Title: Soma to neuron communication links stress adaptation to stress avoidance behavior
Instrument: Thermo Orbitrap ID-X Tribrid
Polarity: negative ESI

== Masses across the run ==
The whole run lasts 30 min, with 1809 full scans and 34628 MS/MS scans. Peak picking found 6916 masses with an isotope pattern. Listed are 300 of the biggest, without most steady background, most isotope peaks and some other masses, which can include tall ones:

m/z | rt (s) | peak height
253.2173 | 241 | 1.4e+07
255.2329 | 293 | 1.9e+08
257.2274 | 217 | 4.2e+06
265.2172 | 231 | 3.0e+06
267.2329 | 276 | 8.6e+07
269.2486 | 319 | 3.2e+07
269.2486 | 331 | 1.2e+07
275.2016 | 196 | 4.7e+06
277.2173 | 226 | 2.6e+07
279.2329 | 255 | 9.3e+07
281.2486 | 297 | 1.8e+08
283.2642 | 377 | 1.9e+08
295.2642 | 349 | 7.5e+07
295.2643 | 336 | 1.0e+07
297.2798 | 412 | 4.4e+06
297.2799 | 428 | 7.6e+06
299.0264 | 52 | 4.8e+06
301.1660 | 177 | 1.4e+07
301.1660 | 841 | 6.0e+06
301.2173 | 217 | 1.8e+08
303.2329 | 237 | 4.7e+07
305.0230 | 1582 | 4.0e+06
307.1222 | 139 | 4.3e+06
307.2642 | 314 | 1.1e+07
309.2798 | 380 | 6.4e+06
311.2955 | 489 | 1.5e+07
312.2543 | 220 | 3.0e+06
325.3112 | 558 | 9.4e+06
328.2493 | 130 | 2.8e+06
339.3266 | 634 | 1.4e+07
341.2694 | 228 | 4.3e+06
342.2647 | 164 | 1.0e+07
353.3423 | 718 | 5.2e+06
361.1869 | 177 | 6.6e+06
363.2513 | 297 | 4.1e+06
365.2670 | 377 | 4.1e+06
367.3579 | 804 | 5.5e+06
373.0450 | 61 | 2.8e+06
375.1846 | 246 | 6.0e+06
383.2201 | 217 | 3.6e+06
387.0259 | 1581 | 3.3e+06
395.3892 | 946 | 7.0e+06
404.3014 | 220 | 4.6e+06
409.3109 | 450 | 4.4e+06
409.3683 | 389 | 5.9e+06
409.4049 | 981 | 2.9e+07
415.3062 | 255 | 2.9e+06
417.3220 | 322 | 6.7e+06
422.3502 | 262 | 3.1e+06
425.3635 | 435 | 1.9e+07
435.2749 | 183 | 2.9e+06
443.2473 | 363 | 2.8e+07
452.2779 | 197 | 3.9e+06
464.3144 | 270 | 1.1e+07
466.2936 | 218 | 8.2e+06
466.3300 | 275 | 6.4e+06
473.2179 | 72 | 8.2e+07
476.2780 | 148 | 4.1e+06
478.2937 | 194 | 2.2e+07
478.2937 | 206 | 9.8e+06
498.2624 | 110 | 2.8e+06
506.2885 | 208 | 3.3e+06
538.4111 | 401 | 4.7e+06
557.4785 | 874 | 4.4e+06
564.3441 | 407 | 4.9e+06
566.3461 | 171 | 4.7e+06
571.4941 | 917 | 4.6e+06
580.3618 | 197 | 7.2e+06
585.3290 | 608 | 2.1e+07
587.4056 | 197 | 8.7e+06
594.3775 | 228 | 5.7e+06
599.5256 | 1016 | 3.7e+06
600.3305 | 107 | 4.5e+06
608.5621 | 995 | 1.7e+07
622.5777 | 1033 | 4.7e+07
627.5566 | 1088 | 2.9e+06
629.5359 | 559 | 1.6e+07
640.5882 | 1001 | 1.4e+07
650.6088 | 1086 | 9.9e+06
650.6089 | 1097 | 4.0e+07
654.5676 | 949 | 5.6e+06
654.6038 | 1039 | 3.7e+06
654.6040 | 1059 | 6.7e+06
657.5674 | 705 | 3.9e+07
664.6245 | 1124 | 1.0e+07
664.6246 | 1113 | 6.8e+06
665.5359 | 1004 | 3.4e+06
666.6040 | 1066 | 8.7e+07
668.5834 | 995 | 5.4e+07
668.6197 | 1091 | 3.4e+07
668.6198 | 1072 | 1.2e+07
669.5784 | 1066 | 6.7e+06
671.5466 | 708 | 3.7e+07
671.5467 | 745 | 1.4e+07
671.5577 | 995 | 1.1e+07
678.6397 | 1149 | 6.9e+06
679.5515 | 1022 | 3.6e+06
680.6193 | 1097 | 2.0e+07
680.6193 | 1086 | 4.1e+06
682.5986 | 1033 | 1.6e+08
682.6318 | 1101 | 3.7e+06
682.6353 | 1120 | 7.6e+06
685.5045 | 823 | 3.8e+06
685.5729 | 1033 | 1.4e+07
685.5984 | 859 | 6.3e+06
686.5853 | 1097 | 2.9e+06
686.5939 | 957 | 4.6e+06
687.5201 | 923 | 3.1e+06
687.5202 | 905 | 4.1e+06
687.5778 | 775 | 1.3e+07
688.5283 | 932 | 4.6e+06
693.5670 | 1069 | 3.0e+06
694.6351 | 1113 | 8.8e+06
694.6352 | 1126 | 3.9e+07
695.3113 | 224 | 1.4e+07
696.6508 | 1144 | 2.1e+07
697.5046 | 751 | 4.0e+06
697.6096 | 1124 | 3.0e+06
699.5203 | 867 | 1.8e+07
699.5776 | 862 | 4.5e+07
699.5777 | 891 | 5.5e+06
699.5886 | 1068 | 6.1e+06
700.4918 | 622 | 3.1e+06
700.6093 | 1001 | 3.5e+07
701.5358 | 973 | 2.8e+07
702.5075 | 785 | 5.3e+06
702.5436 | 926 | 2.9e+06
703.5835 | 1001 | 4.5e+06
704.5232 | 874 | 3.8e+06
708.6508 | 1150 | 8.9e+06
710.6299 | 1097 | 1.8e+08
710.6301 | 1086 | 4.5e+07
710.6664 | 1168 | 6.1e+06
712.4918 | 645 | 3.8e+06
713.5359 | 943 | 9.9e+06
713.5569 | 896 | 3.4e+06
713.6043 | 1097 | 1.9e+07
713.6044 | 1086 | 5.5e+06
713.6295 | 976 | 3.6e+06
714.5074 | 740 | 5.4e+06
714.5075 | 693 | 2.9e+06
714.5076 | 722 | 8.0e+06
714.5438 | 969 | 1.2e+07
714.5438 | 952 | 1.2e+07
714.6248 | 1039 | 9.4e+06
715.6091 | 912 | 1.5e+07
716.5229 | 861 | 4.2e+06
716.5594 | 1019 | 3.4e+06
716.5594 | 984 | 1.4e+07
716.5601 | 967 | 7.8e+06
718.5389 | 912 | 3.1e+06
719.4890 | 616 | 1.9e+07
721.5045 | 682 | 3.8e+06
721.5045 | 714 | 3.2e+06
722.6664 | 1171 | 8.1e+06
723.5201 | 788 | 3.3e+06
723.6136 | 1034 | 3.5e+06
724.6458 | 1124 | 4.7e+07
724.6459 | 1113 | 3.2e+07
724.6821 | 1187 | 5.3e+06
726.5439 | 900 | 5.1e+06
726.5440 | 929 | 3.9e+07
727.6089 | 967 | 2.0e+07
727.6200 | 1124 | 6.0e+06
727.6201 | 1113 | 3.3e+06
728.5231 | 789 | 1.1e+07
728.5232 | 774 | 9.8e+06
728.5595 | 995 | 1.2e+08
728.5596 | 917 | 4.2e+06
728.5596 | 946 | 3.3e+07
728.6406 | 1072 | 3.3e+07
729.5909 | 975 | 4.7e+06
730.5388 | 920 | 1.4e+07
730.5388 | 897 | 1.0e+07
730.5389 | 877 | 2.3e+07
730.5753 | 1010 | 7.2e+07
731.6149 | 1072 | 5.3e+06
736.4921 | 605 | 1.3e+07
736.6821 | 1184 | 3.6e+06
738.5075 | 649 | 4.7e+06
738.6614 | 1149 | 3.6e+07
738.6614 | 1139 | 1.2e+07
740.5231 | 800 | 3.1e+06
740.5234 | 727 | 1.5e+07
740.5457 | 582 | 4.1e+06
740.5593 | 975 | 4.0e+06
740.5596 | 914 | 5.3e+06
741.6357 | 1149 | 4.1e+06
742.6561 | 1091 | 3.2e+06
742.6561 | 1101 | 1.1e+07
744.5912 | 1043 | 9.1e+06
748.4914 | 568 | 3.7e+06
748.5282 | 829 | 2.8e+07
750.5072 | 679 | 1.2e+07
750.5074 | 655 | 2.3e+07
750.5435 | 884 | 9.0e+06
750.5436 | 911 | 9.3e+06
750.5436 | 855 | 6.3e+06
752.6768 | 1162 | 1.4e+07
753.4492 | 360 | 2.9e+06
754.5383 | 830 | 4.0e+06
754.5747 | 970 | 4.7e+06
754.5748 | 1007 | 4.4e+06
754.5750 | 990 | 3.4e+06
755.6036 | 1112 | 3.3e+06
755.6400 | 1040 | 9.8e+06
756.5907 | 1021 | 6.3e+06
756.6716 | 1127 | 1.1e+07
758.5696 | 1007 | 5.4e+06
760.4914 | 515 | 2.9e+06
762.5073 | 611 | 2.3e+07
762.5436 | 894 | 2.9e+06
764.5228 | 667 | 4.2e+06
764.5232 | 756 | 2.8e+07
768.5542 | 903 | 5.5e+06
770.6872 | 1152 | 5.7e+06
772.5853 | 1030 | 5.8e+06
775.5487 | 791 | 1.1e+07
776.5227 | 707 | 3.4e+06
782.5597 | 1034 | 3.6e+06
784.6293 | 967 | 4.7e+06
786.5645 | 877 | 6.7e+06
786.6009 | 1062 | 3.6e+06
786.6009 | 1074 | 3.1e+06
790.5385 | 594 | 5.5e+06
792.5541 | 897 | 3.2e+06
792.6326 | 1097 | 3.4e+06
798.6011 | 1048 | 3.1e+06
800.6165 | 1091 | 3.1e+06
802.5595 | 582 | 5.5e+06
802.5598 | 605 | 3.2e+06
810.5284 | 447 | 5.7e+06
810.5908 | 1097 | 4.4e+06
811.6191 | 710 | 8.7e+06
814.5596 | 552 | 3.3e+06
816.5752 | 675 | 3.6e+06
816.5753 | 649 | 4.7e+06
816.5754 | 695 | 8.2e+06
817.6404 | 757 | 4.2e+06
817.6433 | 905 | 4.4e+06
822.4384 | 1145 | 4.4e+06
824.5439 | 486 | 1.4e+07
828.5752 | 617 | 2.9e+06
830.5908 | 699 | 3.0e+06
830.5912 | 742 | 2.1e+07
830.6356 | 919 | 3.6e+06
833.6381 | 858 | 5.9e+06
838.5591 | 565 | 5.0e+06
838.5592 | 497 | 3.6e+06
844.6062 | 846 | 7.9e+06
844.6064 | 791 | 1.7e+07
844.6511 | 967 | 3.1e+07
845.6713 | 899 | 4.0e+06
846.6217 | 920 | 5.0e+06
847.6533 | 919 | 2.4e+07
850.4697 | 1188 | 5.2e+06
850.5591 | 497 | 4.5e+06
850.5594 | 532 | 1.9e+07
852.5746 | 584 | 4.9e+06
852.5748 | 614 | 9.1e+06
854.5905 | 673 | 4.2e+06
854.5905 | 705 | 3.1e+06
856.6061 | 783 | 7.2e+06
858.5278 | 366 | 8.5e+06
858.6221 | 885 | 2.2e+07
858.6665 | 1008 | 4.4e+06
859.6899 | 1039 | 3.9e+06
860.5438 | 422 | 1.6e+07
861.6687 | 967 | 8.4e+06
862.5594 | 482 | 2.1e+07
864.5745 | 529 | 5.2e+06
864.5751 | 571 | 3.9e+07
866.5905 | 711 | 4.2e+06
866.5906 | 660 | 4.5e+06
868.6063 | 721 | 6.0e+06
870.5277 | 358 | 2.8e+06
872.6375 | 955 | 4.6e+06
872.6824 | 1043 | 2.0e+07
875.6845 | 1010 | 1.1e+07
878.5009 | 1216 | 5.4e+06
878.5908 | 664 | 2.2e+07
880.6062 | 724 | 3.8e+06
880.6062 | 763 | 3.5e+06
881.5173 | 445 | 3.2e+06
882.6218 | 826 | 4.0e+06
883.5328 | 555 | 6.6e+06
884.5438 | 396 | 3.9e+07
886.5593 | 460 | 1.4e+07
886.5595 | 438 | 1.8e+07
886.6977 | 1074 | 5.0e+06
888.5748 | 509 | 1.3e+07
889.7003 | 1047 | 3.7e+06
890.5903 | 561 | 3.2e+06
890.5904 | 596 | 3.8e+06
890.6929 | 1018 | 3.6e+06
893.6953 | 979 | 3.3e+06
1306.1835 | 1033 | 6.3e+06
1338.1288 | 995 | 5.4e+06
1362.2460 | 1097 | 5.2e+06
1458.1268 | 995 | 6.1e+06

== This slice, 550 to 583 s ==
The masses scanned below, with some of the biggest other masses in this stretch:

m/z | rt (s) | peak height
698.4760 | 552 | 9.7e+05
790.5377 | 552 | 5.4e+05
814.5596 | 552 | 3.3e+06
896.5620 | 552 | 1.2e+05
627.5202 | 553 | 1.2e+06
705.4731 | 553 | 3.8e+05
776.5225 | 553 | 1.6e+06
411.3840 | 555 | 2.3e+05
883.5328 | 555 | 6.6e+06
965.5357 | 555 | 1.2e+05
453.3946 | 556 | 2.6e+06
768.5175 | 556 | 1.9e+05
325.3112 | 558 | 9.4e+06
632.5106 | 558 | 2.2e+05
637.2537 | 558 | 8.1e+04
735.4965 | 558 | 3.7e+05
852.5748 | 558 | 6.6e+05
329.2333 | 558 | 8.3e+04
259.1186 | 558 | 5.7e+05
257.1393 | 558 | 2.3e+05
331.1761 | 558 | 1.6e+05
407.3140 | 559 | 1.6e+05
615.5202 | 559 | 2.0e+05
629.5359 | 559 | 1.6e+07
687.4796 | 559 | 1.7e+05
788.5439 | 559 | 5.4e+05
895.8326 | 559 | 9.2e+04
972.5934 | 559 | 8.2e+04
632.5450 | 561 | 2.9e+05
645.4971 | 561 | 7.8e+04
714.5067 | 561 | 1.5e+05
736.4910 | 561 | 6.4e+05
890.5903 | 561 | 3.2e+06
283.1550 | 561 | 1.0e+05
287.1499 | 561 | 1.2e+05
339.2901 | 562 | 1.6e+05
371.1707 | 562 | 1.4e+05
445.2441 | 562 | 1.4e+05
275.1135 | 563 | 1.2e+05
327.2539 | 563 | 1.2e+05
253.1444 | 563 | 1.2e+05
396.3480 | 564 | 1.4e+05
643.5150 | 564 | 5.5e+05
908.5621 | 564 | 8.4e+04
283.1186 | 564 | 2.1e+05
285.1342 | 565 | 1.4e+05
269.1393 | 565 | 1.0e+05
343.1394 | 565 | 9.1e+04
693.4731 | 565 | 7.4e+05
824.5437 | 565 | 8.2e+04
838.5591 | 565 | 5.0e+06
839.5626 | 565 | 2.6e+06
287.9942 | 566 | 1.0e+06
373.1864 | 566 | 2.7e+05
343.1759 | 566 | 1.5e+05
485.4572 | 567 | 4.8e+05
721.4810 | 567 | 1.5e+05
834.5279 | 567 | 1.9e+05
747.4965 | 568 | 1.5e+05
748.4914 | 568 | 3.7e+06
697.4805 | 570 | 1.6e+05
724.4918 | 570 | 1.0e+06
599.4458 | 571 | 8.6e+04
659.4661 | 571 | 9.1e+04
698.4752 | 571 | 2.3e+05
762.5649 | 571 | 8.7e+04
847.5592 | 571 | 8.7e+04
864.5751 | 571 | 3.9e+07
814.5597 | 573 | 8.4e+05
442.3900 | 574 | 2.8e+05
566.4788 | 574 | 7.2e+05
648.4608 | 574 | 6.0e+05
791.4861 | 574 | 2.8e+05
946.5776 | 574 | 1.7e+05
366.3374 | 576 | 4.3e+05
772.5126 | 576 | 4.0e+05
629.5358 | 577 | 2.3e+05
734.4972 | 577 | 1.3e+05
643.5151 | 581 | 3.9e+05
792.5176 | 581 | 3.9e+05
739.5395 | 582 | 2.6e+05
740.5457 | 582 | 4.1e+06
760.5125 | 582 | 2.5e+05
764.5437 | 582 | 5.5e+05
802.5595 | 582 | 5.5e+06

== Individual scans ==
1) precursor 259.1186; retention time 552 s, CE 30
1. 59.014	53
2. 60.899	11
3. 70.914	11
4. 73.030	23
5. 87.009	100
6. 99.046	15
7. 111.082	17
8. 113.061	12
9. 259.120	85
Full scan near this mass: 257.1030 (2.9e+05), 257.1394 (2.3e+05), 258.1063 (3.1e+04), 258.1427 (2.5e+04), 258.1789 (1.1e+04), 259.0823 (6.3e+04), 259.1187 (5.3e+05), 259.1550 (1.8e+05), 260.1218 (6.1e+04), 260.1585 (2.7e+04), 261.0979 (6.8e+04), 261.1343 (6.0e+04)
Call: Ion formula C12H19O6-; adduct and structure open.
Peak assignments:
- 259.120 C12H19O6- precursor
- 113.061 C6H9O2-
- 111.082 C7H11O-
- 99.046 C5H7O2-
- 87.009 C3H3O3-
- 73.030 C3H5O2-
- 59.014 C2H3O2-

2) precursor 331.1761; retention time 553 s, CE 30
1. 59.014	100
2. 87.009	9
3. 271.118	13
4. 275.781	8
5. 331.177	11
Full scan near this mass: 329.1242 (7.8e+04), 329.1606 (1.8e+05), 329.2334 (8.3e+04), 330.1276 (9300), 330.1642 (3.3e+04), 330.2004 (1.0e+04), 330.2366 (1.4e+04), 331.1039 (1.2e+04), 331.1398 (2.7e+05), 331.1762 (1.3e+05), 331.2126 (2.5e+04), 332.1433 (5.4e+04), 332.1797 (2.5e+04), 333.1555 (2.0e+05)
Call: Ion formula C16H27O7-; adduct and structure open.
Peak assignments:
- 331.177 C16H27O7- precursor
- 271.118 C13H19O6-
- 87.009 C3H3O3-
- 59.014 C2H3O2-

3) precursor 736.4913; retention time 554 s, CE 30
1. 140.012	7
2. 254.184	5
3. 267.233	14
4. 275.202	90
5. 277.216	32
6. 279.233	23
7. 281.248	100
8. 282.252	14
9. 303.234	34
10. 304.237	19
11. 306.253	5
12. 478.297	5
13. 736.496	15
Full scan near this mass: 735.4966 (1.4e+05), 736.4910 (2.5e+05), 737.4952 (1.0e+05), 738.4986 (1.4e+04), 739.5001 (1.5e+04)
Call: The fragments point to phosphatidylethanolamine: PE 18:1_18:4, C41H72NO8P, [M-H]-. Double-bond positions are not determined.
Peak assignments:
- 736.496 C41H71NO8P- precursor
- 303.234 C20H31O2-
- 281.248 C18H33O2-
- 279.233 C18H31O2-
- 277.216 C18H29O2-
- 275.202 C18H27O2-
- 267.233 C17H31O2-
- 140.012 C2H7NO4P-

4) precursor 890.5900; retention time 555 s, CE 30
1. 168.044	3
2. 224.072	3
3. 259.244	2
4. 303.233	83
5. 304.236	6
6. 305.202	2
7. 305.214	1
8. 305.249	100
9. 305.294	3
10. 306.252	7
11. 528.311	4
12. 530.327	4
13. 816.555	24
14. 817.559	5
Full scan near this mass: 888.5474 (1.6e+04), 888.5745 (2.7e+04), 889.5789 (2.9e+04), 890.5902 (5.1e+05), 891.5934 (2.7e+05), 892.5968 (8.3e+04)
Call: PC 20:3_20:4, C48H82NO8P, [M+CH3COO]-; phosphatidylcholine by its class-specific fragments.
Peak assignments:
- 816.555 C47H79NO8P-
- 528.311 C27H47NO7P-
- 305.249 C20H33O2-
- 303.233 C20H31O2-

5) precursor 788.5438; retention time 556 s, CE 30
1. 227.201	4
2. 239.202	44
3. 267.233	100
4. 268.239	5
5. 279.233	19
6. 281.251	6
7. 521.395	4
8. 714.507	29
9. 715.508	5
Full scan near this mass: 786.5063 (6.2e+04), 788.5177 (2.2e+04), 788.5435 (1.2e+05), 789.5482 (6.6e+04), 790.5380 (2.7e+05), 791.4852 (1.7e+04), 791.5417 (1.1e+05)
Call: Fragments are those of a phosphatidylcholine. Mass fits PC 15:1_17:1, C40H76NO8P, as [M+CH3COO]-.
Peak assignments:
- 714.507 C39H73NO8P-
- 279.233 C18H31O2-
- 267.233 C17H31O2-
- 239.202 C15H27O2-

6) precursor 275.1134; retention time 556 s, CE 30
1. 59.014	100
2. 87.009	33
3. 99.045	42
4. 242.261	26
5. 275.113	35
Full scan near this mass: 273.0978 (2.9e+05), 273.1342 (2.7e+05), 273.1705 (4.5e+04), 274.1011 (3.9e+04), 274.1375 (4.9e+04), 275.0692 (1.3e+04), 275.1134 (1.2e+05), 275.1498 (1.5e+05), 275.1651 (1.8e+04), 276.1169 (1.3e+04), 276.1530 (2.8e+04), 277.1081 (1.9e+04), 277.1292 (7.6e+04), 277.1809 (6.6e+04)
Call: Ion formula C12H19O7-; adduct and structure open.
Peak assignments:
- 275.113 C12H19O7- precursor
- 99.045 C5H7O2-
- 87.009 C3H3O3-
- 59.014 C2H3O2-

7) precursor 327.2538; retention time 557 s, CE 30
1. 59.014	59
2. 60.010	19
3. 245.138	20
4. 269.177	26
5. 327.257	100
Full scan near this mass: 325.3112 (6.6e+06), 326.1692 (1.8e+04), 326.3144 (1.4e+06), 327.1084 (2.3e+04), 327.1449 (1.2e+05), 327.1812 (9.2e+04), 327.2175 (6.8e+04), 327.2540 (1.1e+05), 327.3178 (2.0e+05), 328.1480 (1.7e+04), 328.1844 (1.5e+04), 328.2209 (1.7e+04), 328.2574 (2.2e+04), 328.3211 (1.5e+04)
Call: Ion formula C19H35O4-; adduct and structure open. The spectrum may be mixed.

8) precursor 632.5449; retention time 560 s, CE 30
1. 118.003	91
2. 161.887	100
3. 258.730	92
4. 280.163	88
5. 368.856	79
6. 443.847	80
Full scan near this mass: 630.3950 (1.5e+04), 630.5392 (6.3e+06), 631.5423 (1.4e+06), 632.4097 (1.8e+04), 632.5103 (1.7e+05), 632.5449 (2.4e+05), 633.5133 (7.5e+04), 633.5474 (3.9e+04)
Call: Reads as inorganic or metal-containing ion.

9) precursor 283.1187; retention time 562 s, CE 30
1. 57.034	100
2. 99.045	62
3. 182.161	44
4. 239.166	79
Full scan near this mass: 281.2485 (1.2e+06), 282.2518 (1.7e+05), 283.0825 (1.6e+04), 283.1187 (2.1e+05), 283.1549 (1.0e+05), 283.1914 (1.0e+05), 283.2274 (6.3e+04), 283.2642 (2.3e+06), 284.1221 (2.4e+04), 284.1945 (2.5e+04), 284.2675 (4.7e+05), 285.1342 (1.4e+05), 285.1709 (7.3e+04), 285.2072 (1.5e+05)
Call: Ion formula C14H19O6-; adduct and structure open. A better scan would help confirm this. The spectrum may be mixed.
Ranked candidates for C14H20O6 [M-H]-:
- Citrinoviric acid, CC=CCCC(=O)CCC1(C)OC(C)(C(=O)O)OC1=O (0.28)
- not listed (0.72)
Peak assignments:
- 99.045 C5H7O2-
- 57.034 C3H5O-

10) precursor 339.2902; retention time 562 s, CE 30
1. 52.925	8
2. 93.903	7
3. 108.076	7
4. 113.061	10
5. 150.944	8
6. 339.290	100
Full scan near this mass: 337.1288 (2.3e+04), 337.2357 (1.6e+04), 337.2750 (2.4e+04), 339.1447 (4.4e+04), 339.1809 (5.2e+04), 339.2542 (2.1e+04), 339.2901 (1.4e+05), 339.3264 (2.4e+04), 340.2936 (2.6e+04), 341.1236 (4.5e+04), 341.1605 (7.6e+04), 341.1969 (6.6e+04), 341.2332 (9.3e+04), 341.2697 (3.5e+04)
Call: Ion formula probably C21H39O3-. The spectrum may be mixed.

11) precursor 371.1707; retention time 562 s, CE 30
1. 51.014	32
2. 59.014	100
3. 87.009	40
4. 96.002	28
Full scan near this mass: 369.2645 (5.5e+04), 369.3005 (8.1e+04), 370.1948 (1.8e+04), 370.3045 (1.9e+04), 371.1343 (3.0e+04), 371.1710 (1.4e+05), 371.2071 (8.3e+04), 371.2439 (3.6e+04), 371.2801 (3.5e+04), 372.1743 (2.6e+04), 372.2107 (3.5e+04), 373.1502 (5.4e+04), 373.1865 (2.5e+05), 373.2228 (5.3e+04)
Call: Ion formula probably C18H27O8-. The spectrum may be mixed.
Peak assignments:
- 87.009 C3H3O3-
- 59.014 C2H3O2-

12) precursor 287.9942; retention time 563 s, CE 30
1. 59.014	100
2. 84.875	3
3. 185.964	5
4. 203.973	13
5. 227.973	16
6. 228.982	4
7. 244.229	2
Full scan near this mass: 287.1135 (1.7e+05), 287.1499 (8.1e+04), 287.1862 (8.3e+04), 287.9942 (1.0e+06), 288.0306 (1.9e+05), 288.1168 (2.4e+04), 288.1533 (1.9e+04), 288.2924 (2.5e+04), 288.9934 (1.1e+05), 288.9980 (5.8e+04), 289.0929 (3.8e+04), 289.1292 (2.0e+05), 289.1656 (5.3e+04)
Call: Precursor loses C2H4O2 to 227.973. Formula candidates: C8H8N3O5P2-, score 0.63; C6H11NO8PS-, score 0.12. Top candidate: [M-H]- of C8H9N3O5P2. Under C8H8N3O5P2-: fragments: 227.973 C6H4N3O3P2-, 203.973 C4H4N3O3P2-, 59.014 C2H3O2-.

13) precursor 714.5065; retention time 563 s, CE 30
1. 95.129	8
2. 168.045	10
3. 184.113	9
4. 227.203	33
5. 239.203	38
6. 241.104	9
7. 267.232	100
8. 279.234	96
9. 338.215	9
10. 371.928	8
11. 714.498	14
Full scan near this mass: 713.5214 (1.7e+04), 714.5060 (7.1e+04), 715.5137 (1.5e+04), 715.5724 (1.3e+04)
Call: Ion formula probably C39H73NO8P-.
Peak assignments:
- 279.234 C18H31O2-
- 267.232 C17H31O2-
- 184.113 C13H14N-
- 168.045 C11H6NO-

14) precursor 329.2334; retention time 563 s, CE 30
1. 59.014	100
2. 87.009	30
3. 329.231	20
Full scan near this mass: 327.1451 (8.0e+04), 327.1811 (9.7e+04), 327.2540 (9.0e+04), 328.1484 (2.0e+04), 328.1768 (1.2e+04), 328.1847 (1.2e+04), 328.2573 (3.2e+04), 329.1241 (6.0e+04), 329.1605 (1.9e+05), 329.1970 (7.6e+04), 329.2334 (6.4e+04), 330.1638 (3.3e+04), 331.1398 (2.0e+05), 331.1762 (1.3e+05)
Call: Ion formula probably C18H33O5-. The spectrum may be mixed.
Peak assignments:
- 329.231 C18H33O5- precursor
- 87.009 C3H3O3-
- 59.014 C2H3O2-

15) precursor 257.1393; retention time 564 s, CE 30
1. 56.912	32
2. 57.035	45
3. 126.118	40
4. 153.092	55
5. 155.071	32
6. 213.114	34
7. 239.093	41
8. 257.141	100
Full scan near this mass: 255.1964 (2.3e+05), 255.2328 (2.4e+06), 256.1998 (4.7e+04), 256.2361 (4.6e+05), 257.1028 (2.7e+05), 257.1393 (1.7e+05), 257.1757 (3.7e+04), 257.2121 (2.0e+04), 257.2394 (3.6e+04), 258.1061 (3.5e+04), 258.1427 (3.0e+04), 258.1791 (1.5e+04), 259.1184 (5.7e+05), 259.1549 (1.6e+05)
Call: Ion formula probably C13H21O5-. The spectrum may be mixed.

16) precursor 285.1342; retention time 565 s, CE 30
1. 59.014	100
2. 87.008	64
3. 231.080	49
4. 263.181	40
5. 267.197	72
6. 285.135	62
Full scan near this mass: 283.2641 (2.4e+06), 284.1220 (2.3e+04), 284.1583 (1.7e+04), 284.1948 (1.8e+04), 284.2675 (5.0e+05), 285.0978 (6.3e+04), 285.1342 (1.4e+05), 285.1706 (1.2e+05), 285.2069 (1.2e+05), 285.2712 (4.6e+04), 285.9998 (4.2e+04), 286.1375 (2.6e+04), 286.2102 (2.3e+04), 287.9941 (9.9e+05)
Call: Ion formula probably C14H21O6-. The spectrum may be mixed.
Ranked candidates:
- 2-(3,7-dimethylocta-2,6-dienoxy)-3-hydroxybutanedioic acid, CC(C)=CCCC(C)=CCOC(C(=O)O)C(O)C(=O)O as [M-H]- (0.09)
- CC(=O)OC1CCC2CC(=O)CCC2(C)C1O as [M+HCOO]- (0.03)
- not listed (0.88)
Peak assignments:
- 285.135 C14H21O6- precursor
- 87.008 C3H3O3-
- 59.014 C2H3O2-

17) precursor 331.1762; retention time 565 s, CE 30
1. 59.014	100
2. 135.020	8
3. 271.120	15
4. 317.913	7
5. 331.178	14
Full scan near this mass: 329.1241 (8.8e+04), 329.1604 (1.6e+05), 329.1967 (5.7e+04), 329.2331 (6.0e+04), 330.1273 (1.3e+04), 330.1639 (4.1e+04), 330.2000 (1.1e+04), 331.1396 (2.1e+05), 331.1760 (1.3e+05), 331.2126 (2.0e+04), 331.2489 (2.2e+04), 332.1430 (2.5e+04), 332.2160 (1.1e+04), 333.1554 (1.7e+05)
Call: Ion formula probably C16H27O7-. The spectrum may be mixed.
Peak assignments:
- 331.178 C16H27O7- precursor
- 271.120 C13H19O6-
- 59.014 C2H3O2-

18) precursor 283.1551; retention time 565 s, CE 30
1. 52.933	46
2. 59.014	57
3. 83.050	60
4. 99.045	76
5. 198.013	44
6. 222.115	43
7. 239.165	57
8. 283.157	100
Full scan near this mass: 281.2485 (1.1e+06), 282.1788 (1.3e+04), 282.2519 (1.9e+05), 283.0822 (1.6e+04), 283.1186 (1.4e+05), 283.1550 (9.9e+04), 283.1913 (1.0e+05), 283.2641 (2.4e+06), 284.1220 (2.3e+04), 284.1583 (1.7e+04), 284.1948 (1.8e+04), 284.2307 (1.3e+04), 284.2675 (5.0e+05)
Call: Ion formula probably C15H23O5-. The spectrum may be mixed.
Peak assignments:
- 283.157 C15H23O5- precursor
- 239.165 C14H23O3-
- 99.045 C5H7O2-
- 83.050 C5H7O-
- 59.014 C2H3O2-

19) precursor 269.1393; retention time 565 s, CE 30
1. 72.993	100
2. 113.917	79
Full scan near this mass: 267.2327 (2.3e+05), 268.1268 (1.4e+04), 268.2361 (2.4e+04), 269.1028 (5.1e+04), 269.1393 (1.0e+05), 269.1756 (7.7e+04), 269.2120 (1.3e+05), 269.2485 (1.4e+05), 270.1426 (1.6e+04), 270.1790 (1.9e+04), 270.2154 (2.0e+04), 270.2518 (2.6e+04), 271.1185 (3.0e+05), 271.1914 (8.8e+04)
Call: Ion formula probably C14H21O5-. A better scan would help confirm this. The spectrum may be mixed.
Peak assignments:
- 72.993 C2HO3-

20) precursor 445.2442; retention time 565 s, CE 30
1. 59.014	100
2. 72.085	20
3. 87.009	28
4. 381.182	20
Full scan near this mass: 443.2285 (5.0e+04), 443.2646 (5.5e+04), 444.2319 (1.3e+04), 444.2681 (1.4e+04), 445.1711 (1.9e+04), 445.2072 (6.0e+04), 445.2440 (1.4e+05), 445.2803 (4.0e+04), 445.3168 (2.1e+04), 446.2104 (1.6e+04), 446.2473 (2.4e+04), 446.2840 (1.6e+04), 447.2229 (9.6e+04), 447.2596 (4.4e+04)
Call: Ion formula probably C22H37O9-. A better scan would help confirm this. The spectrum may be mixed.
Peak assignments:
- 87.009 C3H3O3-
- 59.014 C2H3O2-

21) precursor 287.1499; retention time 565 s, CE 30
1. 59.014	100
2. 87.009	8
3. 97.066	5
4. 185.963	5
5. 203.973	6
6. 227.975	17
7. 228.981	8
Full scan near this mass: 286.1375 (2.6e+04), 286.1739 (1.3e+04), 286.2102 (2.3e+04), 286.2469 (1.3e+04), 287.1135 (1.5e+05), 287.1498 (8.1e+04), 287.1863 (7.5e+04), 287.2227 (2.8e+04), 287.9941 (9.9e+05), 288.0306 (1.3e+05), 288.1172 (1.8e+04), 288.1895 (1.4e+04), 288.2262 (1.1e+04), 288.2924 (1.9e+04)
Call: Ion formula probably C14H23O6-. The spectrum may be mixed.
Peak assignments:
- 97.066 C6H9O-
- 87.009 C3H3O3-
- 59.014 C2H3O2-

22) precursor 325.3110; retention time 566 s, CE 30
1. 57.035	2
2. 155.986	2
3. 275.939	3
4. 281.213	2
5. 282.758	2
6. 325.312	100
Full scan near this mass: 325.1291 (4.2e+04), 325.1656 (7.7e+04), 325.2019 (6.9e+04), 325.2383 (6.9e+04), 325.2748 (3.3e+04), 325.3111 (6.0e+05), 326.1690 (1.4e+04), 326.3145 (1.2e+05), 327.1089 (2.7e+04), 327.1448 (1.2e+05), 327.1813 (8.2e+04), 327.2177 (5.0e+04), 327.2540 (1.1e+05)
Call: Ion formula probably C21H41O2-. A better scan would help confirm this.

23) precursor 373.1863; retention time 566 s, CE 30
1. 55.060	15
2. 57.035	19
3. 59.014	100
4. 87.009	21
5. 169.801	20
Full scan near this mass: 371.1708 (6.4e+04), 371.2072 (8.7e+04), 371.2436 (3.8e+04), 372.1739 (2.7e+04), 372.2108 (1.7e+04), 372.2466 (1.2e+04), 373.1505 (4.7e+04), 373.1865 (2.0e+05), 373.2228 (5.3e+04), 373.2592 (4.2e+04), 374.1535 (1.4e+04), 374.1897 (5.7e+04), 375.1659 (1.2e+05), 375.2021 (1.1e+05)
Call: Ion formula probably C18H29O8-.
Peak assignments:
- 87.009 C3H3O3-
- 59.014 C2H3O2-
- 57.035 C3H5O-

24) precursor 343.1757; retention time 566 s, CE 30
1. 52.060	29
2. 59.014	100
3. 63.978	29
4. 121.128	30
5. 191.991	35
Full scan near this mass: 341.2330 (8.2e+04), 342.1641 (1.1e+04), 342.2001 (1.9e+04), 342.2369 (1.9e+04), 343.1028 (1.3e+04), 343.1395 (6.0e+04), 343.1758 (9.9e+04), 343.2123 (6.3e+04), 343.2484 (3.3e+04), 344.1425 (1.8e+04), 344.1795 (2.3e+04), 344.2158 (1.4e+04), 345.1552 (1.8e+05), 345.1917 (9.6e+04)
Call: Ion formula probably C17H27O7-. The spectrum may be mixed.

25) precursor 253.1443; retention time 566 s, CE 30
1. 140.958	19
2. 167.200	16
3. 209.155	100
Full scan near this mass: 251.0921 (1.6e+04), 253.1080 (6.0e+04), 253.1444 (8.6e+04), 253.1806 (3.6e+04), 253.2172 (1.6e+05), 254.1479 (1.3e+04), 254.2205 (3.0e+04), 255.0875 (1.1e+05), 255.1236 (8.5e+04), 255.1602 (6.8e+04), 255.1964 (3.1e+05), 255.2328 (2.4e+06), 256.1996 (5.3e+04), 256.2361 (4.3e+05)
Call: Likely formula C14H22O4 ([M-H]-, ion C14H21O4-). The spectrum may be mixed.
Ranked candidates for C14H22O4 [M-H]-:
- C=C1C(=O)OC(CCCCCCCC)C1C(=O)O (0.26)
- 4-methyl-2-octyl-5-oxo-2H-furan-3-carboxylic acid, CCCCCCCCC1OC(=O)C(C)=C1C(=O)O (0.03)
- not listed (0.71)
Peak assignments:
- 209.155 C13H21O2-

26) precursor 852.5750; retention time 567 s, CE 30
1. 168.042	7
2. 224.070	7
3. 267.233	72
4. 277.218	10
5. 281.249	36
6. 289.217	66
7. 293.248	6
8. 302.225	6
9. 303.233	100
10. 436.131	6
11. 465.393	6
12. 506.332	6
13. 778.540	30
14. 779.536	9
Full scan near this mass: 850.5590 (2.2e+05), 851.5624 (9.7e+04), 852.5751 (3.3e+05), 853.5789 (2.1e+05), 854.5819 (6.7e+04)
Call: Likely formula C45H80NO8P ([M+CH3COO]-, ion C47H83NO10P-).
Peak assignments:
- 778.540 C44H77NO8P-
- 303.233 C20H31O2-
- 289.217 C19H29O2-
- 281.249 C18H33O2-
- 277.218 C18H29O2-
- 267.233 C17H31O2-
- 224.070 C7H15NO5P-
- 168.042 C4H11NO4P-

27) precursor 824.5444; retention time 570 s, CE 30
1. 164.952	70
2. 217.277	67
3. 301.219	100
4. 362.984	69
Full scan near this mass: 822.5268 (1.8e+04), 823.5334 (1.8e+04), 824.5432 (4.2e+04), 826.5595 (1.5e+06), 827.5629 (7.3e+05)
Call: Ion formula probably C43H80NNaO10P-. Another ion of the same compound would help confirm this.

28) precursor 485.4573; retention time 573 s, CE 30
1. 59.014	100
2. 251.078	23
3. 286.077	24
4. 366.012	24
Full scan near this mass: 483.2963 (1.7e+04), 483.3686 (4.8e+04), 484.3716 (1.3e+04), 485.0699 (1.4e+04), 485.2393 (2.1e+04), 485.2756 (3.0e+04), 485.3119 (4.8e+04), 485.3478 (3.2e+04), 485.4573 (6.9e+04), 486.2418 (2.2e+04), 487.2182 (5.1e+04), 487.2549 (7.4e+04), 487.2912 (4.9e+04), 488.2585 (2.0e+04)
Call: Ion formula probably C30H61O4-. The spectrum may be mixed.
Peak assignments:
- 59.014 C2H3O2-

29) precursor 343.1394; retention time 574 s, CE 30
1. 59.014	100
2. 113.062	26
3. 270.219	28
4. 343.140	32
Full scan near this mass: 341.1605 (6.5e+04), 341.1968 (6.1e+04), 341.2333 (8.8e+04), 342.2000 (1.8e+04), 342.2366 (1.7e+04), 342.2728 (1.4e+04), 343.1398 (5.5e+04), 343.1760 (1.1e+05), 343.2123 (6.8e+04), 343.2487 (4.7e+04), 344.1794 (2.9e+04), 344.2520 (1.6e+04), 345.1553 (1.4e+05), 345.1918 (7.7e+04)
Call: Ion formula probably C16H23O8-. The spectrum may be mixed.
Peak assignments:
- 343.140 C16H23O8- precursor
- 59.014 C2H3O2-

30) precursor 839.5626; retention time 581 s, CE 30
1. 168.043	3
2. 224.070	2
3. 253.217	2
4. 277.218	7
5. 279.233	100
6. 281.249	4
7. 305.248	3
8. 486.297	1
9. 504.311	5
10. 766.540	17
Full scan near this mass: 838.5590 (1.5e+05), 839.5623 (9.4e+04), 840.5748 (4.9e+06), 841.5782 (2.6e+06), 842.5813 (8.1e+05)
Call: Ion formula probably C46H81NO10P-.

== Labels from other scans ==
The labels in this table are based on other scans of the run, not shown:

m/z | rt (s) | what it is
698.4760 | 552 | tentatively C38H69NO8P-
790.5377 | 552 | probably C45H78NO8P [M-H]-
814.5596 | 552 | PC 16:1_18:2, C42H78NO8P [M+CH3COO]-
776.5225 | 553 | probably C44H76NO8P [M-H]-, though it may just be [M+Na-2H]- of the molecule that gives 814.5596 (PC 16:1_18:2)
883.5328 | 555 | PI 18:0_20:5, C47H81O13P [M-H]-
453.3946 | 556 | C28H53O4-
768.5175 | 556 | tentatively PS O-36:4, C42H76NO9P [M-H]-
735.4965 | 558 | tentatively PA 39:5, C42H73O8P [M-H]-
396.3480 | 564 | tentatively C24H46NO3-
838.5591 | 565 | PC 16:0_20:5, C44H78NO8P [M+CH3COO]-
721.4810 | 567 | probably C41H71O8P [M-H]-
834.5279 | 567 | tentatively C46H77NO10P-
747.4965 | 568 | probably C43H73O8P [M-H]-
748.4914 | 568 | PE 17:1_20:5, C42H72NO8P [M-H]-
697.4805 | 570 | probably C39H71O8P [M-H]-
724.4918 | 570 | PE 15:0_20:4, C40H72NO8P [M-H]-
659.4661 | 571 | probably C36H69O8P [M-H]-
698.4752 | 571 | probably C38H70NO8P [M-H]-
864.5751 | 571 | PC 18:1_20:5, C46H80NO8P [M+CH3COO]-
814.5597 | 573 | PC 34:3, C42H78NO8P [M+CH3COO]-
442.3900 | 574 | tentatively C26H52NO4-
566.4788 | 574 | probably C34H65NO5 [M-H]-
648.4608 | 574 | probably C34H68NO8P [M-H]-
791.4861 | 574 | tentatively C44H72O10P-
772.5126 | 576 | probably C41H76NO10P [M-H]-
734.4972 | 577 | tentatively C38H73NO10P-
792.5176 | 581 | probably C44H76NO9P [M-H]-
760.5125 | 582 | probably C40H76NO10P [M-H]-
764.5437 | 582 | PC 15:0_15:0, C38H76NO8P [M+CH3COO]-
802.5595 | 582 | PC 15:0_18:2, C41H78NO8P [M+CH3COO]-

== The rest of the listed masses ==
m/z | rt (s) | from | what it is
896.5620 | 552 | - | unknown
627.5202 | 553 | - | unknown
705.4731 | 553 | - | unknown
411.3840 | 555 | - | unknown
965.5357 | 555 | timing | probably [M-H+CH3COONa]- of the molecule that gives 883.5328 (PI 18:0_20:5)
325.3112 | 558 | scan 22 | tentatively C21H41O2-
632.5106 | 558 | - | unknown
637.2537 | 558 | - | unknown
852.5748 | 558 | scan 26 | probably C45H80NO8P [M+CH3COO]-
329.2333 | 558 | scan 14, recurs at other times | tentatively C18H33O5- (the spectrum may be mixed) (perhaps background, or a peak's tail)
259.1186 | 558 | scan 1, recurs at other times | C12H19O6- (perhaps background, or a peak's tail)
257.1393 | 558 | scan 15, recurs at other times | tentatively C13H21O5- (the spectrum may be mixed) (perhaps background, or a peak's tail)
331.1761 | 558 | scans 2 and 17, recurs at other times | C16H27O7- (perhaps background, or a peak's tail)
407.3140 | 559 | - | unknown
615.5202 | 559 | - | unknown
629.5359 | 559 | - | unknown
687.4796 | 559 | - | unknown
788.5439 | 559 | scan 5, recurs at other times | PC 15:1_17:1, C40H76NO8P [M+CH3COO]- (perhaps background, or a peak's tail)
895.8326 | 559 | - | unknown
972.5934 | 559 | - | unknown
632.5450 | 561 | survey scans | probably an isotope peak of 629.5359
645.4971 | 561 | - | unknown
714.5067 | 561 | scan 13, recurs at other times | tentatively C39H73NO8P- (perhaps background, or a peak's tail)
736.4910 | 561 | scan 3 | PE 18:1_18:4, C41H72NO8P [M-H]-
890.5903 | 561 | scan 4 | PC 20:3_20:4, C48H82NO8P [M+CH3COO]-
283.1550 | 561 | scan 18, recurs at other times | tentatively C15H23O5- (the spectrum may be mixed) (perhaps background, or a peak's tail)
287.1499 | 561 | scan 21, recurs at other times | tentatively C14H23O6- (the spectrum may be mixed) (perhaps background, or a peak's tail)
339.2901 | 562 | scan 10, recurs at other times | tentatively C21H39O3- (the spectrum may be mixed) (perhaps background, or a peak's tail)
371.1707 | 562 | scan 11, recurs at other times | tentatively C18H27O8- (the spectrum may be mixed) (perhaps background, or a peak's tail)
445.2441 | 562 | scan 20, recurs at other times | tentatively C22H37O9- (the spectrum may be mixed) (perhaps background, or a peak's tail)
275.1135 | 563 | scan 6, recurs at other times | C12H19O7- (perhaps background, or a peak's tail)
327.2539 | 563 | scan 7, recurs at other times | probably C19H35O4- (the spectrum may be mixed) (perhaps background, or a peak's tail)
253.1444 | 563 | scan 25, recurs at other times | probably C14H22O4 [M-H]- (the spectrum may be mixed) (perhaps background, or a peak's tail)
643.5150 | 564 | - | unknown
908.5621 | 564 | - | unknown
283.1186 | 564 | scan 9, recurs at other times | probably C14H19O6- (the spectrum may be mixed) (perhaps background, or a peak's tail)
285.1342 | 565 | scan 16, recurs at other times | tentatively C14H21O6- (the spectrum may be mixed) (perhaps background, or a peak's tail)
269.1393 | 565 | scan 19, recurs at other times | tentatively C14H21O5- (the spectrum may be mixed) (perhaps background, or a peak's tail)
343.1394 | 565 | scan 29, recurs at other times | tentatively C16H23O8- (the spectrum may be mixed) (perhaps background, or a peak's tail)
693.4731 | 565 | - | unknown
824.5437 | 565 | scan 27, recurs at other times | tentatively C43H80NNaO10P- (perhaps background, or a peak's tail)
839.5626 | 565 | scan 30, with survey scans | probably an isotope peak of 838.5591
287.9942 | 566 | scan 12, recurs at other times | unknown (perhaps background, or a peak's tail)
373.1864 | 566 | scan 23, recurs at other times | tentatively C18H29O8- (perhaps background, or a peak's tail)
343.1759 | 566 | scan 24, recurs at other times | tentatively C17H27O7- (the spectrum may be mixed) (perhaps background, or a peak's tail)
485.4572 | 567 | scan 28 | tentatively C30H61O4- (the spectrum may be mixed)
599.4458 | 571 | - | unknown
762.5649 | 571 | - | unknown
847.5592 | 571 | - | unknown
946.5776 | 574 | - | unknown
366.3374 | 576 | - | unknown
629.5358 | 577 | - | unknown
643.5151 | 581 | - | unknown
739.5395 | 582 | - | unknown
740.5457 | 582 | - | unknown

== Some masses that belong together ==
- At 555 s, 2 masses probably come from one molecule, PI 18:0_20:5 (C47H81O13P): 883.5328 [M-H]- and 965.5357 [M-H+CH3COONa]-.